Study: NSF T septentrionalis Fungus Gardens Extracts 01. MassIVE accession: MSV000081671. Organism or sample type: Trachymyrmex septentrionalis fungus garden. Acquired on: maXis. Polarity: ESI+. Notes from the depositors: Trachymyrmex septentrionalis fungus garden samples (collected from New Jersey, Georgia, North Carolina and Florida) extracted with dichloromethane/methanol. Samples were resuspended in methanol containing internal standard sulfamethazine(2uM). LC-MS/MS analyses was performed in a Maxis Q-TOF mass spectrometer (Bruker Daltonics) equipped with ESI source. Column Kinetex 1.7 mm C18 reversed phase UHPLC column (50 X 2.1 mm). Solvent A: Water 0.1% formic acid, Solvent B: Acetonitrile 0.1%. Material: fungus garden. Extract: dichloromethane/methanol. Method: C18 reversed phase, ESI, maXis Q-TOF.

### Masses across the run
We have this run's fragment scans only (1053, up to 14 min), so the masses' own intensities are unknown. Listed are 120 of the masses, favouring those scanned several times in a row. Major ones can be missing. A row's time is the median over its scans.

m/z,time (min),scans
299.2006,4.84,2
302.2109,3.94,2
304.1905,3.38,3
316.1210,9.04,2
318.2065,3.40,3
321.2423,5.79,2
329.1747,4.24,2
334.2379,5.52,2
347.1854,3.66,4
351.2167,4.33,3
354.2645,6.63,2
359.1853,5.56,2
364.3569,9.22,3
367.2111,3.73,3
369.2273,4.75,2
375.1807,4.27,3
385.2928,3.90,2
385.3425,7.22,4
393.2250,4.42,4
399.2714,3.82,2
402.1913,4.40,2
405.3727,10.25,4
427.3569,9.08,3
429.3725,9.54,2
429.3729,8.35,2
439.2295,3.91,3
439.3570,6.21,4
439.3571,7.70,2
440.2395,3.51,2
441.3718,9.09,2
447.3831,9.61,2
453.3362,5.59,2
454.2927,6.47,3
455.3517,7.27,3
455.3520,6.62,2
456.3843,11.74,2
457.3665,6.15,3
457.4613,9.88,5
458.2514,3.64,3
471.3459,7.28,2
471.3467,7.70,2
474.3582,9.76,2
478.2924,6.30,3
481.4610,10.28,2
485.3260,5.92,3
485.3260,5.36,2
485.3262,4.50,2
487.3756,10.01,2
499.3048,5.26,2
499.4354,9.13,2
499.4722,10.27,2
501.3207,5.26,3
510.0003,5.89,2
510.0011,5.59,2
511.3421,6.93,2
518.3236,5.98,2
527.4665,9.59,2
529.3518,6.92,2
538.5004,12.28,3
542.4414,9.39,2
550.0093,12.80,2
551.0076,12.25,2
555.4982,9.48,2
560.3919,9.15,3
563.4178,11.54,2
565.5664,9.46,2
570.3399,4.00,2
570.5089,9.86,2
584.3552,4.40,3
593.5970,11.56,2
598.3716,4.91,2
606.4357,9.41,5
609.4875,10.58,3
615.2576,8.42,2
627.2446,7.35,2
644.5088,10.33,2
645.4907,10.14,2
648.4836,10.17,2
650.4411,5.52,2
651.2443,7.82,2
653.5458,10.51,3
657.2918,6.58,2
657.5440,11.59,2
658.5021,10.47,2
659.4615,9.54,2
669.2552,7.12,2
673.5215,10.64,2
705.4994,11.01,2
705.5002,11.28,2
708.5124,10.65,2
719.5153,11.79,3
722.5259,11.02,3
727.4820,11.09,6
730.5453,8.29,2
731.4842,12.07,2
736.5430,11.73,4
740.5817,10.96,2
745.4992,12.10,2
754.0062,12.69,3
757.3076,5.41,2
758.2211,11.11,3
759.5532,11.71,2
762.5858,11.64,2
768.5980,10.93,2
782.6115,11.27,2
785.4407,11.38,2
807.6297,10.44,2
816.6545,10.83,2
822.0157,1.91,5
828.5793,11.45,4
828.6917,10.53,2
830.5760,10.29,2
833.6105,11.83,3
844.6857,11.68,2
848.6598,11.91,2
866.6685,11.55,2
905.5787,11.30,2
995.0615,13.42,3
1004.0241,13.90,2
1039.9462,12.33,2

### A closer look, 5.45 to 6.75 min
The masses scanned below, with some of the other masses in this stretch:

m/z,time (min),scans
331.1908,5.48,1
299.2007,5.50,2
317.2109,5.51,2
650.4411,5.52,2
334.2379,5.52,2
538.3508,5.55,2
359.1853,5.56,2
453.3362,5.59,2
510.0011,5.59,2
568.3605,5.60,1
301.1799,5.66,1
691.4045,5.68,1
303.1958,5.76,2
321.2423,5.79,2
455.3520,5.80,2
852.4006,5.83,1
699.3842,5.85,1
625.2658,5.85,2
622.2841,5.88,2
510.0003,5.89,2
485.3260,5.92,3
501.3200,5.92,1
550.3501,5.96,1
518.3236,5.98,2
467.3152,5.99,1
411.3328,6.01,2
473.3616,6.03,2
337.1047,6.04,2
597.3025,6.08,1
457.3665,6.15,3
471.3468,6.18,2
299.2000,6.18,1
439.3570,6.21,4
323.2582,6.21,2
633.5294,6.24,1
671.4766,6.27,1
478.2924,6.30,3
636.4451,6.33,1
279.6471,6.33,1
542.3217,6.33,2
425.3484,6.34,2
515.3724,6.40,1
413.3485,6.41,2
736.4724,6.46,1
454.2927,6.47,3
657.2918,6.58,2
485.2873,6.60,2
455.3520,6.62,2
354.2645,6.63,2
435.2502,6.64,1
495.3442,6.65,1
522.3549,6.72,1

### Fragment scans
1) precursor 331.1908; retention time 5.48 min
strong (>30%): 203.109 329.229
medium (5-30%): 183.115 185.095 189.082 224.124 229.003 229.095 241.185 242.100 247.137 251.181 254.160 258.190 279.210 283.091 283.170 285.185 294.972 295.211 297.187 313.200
Ion formula probably C20H27O4+. Much of the strong signal is not assigned to this ion.

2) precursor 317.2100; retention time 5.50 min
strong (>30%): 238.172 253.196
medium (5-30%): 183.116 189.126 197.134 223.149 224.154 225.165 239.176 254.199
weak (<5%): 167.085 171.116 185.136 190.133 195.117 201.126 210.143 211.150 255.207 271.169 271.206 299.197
Likely formula C20H28O3 ([M+H]+, ion C20H29O3+). Likely class: Prenol lipids.
Structure candidates for C20H28O3 [M+H]+, most likely first: CC(C)(O)c1ccc2c(c1)CCC1C(C)(C(=O)O)CCCC21C, p=24%; Majusanic acid E, CC(CO)c1ccc2c(c1)CCC1C(C)(C(=O)O)CCCC21C, p=4%; CC(C)c1ccc2c(c1)C(O)CC1C(C)(C(=O)O)CCCC21C, p=4%; other, p=68%
Peak formulas, by exact mass: 183.116: C14H15+; 223.149: C17H19+; 238.172: C18H22+•; 253.196: C19H25+ loss of CH2O2 + H2O

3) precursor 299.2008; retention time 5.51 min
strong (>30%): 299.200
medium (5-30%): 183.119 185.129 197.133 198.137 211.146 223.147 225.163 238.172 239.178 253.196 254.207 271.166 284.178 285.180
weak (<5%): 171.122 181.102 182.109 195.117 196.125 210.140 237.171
Ion formula C20H27O2+; adduct and structure open.

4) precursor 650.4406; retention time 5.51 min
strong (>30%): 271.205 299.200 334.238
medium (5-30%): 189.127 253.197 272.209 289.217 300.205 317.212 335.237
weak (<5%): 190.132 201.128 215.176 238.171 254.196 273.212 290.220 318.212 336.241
Appears at about the same time as scan 2, and the two masses fit one molecule, C20H28O3, as [M+H]+ there and [2M+NH4]+ here. The ion is then C40H60NO6+.
Peak formulas, by exact mass: 189.127: C13H17O+; 271.205: C19H27O+; 289.217: C19H29O2+; 299.200: C20H27O2+; 317.212: C20H29O3+; 334.238: C20H32NO3+; 335.237: C24H31O+

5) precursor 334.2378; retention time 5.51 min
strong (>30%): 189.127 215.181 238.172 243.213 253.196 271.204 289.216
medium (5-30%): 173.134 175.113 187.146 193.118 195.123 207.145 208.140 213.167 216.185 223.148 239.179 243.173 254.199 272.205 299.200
Appears at about the same time as scan 2, and the two masses fit one molecule, C20H28O3, as [M+H]+ there and [M+NH4]+ here. So this ion is probably C20H32NO3+.

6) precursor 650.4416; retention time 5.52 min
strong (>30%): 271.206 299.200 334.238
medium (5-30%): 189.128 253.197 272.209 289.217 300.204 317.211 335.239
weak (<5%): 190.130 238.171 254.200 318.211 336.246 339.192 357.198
Comes out with scan 2, and together they fit one molecule, C20H28O3, as [M+H]+ there and [2M+NH4]+ here. So this ion is probably C40H60NO6+.
Peak formulas, by exact mass: 189.128: C13H17O+; 271.206: C19H27O+; 289.217: C19H29O2+; 299.200: C20H27O2+; 317.211: C20H29O3+; 334.238: C20H32NO3+

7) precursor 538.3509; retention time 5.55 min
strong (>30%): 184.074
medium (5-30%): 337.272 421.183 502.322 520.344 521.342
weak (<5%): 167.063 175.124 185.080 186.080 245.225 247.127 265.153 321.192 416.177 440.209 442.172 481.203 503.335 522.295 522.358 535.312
Likely formula C26H52NO8P ([M+H]+, ion C26H53NO8P+). Likely class: Glycerophospholipids.
Peak formulas, by exact mass: 184.074: C5H15NO4P+

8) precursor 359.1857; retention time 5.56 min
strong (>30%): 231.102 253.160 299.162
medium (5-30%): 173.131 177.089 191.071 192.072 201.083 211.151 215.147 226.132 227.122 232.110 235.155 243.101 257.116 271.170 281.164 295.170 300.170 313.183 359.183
Ion formula C21H27O5+; adduct and structure open.

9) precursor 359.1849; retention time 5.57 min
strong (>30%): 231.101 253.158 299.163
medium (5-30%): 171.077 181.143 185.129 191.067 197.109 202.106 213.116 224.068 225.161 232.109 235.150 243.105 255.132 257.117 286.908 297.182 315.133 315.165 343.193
Ion formula C21H27O5+; adduct and structure open.
Peak formulas, by exact mass: 231.101: C14H15O3+; 232.109: C14H16O3+•; 253.158: C18H21O+; 257.117: C16H17O3+; 299.163: C19H23O3+ loss of C2H4O2

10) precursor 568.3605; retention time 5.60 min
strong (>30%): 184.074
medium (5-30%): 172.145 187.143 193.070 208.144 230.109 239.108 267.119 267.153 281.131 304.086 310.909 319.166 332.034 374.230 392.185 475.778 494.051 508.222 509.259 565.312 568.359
Ion formula probably C27H55NO9P+.
Peak formulas, by exact mass: 184.074: C5H15NO4P+; 193.070: C7H13O6+; 281.131: C15H22O3P+; 319.166: C15H28O5P+; 374.230: C15H37NO7P+; 568.359: precursor

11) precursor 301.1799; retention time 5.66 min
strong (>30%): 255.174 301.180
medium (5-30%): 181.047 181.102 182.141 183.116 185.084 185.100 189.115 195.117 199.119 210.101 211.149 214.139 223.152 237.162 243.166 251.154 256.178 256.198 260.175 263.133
Ion formula C19H25O3+; adduct and structure open.
Peak formulas, by exact mass: 181.102: C14H13+; 183.116: C14H15+; 195.117: C15H15+; 255.174: C18H23O+ loss of CH2O2; 301.180: precursor

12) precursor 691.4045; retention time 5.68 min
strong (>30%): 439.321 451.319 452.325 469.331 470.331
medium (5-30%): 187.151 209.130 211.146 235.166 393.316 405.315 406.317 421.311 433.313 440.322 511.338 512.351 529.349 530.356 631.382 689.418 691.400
Ion formula C38H59O11+; adduct and structure open. Likely class: Prenol lipids.
Peak formulas, by exact mass: 393.316: C28H41O+; 405.315: C29H41O+; 421.311: C29H41O2+; 439.321: C29H43O3+; 451.319: C30H43O3+; 469.331: C30H45O4+; 631.382: C36H55O9+ loss of C2H4O2; 691.400: precursor

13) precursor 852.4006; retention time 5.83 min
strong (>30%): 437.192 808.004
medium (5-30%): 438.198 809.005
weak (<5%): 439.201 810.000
Ion formula probably C48H60NaO12+. The selected precursor is its M+1 isotope peak.

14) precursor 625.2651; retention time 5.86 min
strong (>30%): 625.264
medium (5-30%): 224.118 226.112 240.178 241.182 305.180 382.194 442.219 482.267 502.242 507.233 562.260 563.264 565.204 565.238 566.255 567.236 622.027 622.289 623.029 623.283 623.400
Ion formula probably C35H37N4O7+. Another ion of the same compound would help confirm this.

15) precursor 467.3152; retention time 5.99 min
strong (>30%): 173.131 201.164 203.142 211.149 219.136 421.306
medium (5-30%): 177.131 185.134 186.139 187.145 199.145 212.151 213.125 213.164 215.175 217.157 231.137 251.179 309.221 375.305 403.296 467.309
Ion formula C30H43O4+; adduct and structure open.

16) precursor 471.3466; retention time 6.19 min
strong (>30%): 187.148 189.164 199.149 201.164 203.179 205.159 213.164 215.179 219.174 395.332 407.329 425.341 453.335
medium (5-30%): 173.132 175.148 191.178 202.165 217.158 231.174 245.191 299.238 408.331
Ion formula C30H47O4+; adduct and structure open.
Peak formulas, by exact mass: 173.132: C13H17+; 175.148: C13H19+; 187.148: C14H19+; 189.164: C14H21+; 191.178: C14H23+; 199.149: C15H19+; 201.164: C15H21+; 203.179: C15H23+; 205.159: C14H21O+; 213.164: C16H21+; 215.179: C16H23+; 217.158: C15H21O+; 219.174: C15H23O+; 231.174: C16H23O+; 245.191: C17H25O+; 395.332: C28H43O+ loss of C2H4O3; 407.329: C29H43O+ loss of CH2O2 + H2O; 425.341: C29H45O2+ loss of CH2O2; 453.335: C30H45O3+ loss of H2O

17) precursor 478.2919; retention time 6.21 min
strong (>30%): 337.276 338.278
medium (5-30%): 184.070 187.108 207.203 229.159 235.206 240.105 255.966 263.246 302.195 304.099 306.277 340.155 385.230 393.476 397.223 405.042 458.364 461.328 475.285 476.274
Ion formula C23H45NO7P+; adduct and structure open.

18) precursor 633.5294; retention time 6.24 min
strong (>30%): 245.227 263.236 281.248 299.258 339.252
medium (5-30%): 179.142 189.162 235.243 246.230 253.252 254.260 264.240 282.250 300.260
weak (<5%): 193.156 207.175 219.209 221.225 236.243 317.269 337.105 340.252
Ion formula C36H73O8+; adduct and structure open. Likely class: Fatty Acyls.
Peak formulas, by exact mass: 179.142: C12H19O+; 207.175: C14H23O+; 235.243: C17H31+; 245.227: C18H29+; 253.252: C17H33O+; 263.236: C18H31O+; 281.248: C18H33O2+; 299.258: C18H35O3+; 339.252: C20H35O4+

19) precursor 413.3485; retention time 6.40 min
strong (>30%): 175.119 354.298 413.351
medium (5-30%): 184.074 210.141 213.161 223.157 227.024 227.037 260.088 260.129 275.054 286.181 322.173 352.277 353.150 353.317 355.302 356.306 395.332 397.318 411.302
Candidate ion formulas, none certain: C22H45N4O3+, score 0.71. If right, neutral C22H44N4O3, [M+H]+. If C22H45N4O3+: fragments: 397.318 C21H41N4O3+, 353.317 C21H41N2O2+, 175.119 C6H15N4O2+. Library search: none.

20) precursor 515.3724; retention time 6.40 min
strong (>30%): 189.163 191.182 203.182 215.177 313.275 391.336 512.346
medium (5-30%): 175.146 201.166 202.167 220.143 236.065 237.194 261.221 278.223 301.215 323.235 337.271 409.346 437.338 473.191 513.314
Ion formula C32H51O5+; adduct and structure open. Much of the strong signal is not assigned to this ion.

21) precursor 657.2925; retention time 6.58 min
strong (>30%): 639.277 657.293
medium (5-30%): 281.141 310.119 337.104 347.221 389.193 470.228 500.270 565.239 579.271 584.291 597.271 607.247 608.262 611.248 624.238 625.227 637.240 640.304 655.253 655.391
Ion formula probably C36H41N4O8+. Likely class: Tetrapyrroles and derivatives.
Structure candidates for C36H40N4O8 [M+H]+, most likely first: Cc1c2[nH]c(c1CCC(=O)O)C=c1[nH]c(c(CCC(=O)O)c1C)=Cc1[nH]c(c(CCC(=O)O)c1C)C=c1[nH]c(c(CCC(=O)O)c1C)=C2, p=37%; Cc1c2[nH]c(c1CCC(=O)O)C=c1[nH]c(c(CCC(=O)O)c1C)=Cc1[nH]c(c(C)c1CCC(=O)O)C=c1[nH]c(c(CCC(=O)O)c1C)=C2, p=3%; other, p=60%
Peak formulas, by exact mass: 310.119: C17H16N3O3+; 337.104: C15H17N2O7+; 389.193: C17H29N2O8+; 470.228: C25H32N3O6+; 500.270: C34H34N3O+; 565.239: C30H35N3O8+•; 579.271: C32H39N2O8+ loss of C4H2N2; 597.271: C34H37N4O6+ loss of C2H4O2; 608.262: C35H36N4O6+•; 611.248: C34H35N4O7+ loss of C2H6O; 657.293: precursor

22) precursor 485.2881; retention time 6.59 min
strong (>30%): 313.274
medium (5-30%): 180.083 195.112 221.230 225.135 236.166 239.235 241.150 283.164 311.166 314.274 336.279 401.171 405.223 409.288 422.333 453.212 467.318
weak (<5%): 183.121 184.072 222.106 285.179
Probably LPG 16:0, C22H45O9P, as [M+H]+.
Peak formulas, by exact mass: 313.274: C19H37O3+; 405.223: C16H38O9P+ loss of C6H8

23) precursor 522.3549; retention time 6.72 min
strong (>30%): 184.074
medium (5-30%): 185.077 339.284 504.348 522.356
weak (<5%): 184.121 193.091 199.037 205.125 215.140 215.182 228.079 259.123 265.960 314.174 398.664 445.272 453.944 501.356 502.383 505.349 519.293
Ion formula C26H53NO7P+; adduct and structure open. Likely class: Glycerophospholipids.
Peak formulas, by exact mass: 184.074: C5H15NO4P+; 522.356: precursor

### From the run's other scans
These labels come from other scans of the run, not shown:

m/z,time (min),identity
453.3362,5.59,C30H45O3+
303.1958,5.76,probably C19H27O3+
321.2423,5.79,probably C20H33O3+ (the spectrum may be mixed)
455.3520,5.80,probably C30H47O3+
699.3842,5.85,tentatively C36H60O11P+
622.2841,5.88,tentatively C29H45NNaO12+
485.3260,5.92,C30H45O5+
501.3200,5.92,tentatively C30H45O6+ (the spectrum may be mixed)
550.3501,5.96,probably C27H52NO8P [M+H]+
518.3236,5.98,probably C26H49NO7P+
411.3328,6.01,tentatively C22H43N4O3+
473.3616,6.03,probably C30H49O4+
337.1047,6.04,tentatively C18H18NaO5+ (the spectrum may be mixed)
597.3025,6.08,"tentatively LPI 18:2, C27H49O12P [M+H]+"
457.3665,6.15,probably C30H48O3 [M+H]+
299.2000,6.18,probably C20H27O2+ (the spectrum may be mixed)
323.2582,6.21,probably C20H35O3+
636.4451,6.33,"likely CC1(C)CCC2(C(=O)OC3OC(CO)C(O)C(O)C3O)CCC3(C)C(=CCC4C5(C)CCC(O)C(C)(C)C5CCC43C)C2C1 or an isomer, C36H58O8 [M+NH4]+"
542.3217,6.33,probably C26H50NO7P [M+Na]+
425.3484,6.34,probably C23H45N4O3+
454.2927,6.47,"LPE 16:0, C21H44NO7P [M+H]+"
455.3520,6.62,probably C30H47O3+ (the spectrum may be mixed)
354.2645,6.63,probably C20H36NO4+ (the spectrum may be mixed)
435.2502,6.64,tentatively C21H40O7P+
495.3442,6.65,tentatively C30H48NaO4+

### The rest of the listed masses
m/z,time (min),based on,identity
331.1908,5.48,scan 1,tentatively C20H27O4+ (the spectrum may be mixed)
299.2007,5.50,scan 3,probably C20H27O2+
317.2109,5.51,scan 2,probably C20H28O3 [M+H]+
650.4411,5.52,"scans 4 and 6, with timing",probably [2M+NH4]+ of the molecule that gives 317.2109 (C20H28O3)
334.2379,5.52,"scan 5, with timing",probably [M+NH4]+ of the molecule that gives 317.2109 (C20H28O3)
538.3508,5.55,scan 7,probably C26H52NO8P [M+H]+
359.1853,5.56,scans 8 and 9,probably C21H27O5+
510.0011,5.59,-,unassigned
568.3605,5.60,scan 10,tentatively C27H55NO9P+
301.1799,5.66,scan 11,C19H25O3+
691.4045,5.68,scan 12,C38H59O11+
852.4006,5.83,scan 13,perhaps an isotope peak of C48H60NaO12+
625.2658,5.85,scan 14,tentatively C35H37N4O7+
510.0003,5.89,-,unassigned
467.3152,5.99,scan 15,probably C30H43O4+
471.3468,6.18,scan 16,C30H47O4+
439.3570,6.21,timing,probably [M+H-H2O]+ of the molecule that gives 457.3665 (C30H48O3)
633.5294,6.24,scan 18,C36H73O8+
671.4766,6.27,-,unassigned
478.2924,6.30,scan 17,probably C23H45NO7P+
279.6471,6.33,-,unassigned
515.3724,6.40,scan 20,probably C32H51O5+ (the spectrum may be mixed)
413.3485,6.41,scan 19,unassigned
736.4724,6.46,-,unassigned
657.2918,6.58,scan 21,tentatively C36H41N4O8+
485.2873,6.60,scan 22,"likely LPG 16:0, C22H45O9P [M+H]+"
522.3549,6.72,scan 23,C26H53NO7P+

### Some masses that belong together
- At 5.51 min, 3 masses probably come from one molecule, C20H28O3: 317.2109 [M+H]+, 334.2379 [M+NH4]+ and 650.4411 [2M+NH4]+.
- At 6.15 min, 2 masses probably come from one molecule, C30H48O3: 457.3665 [M+H]+ and 439.3570 [M+H-H2O]+.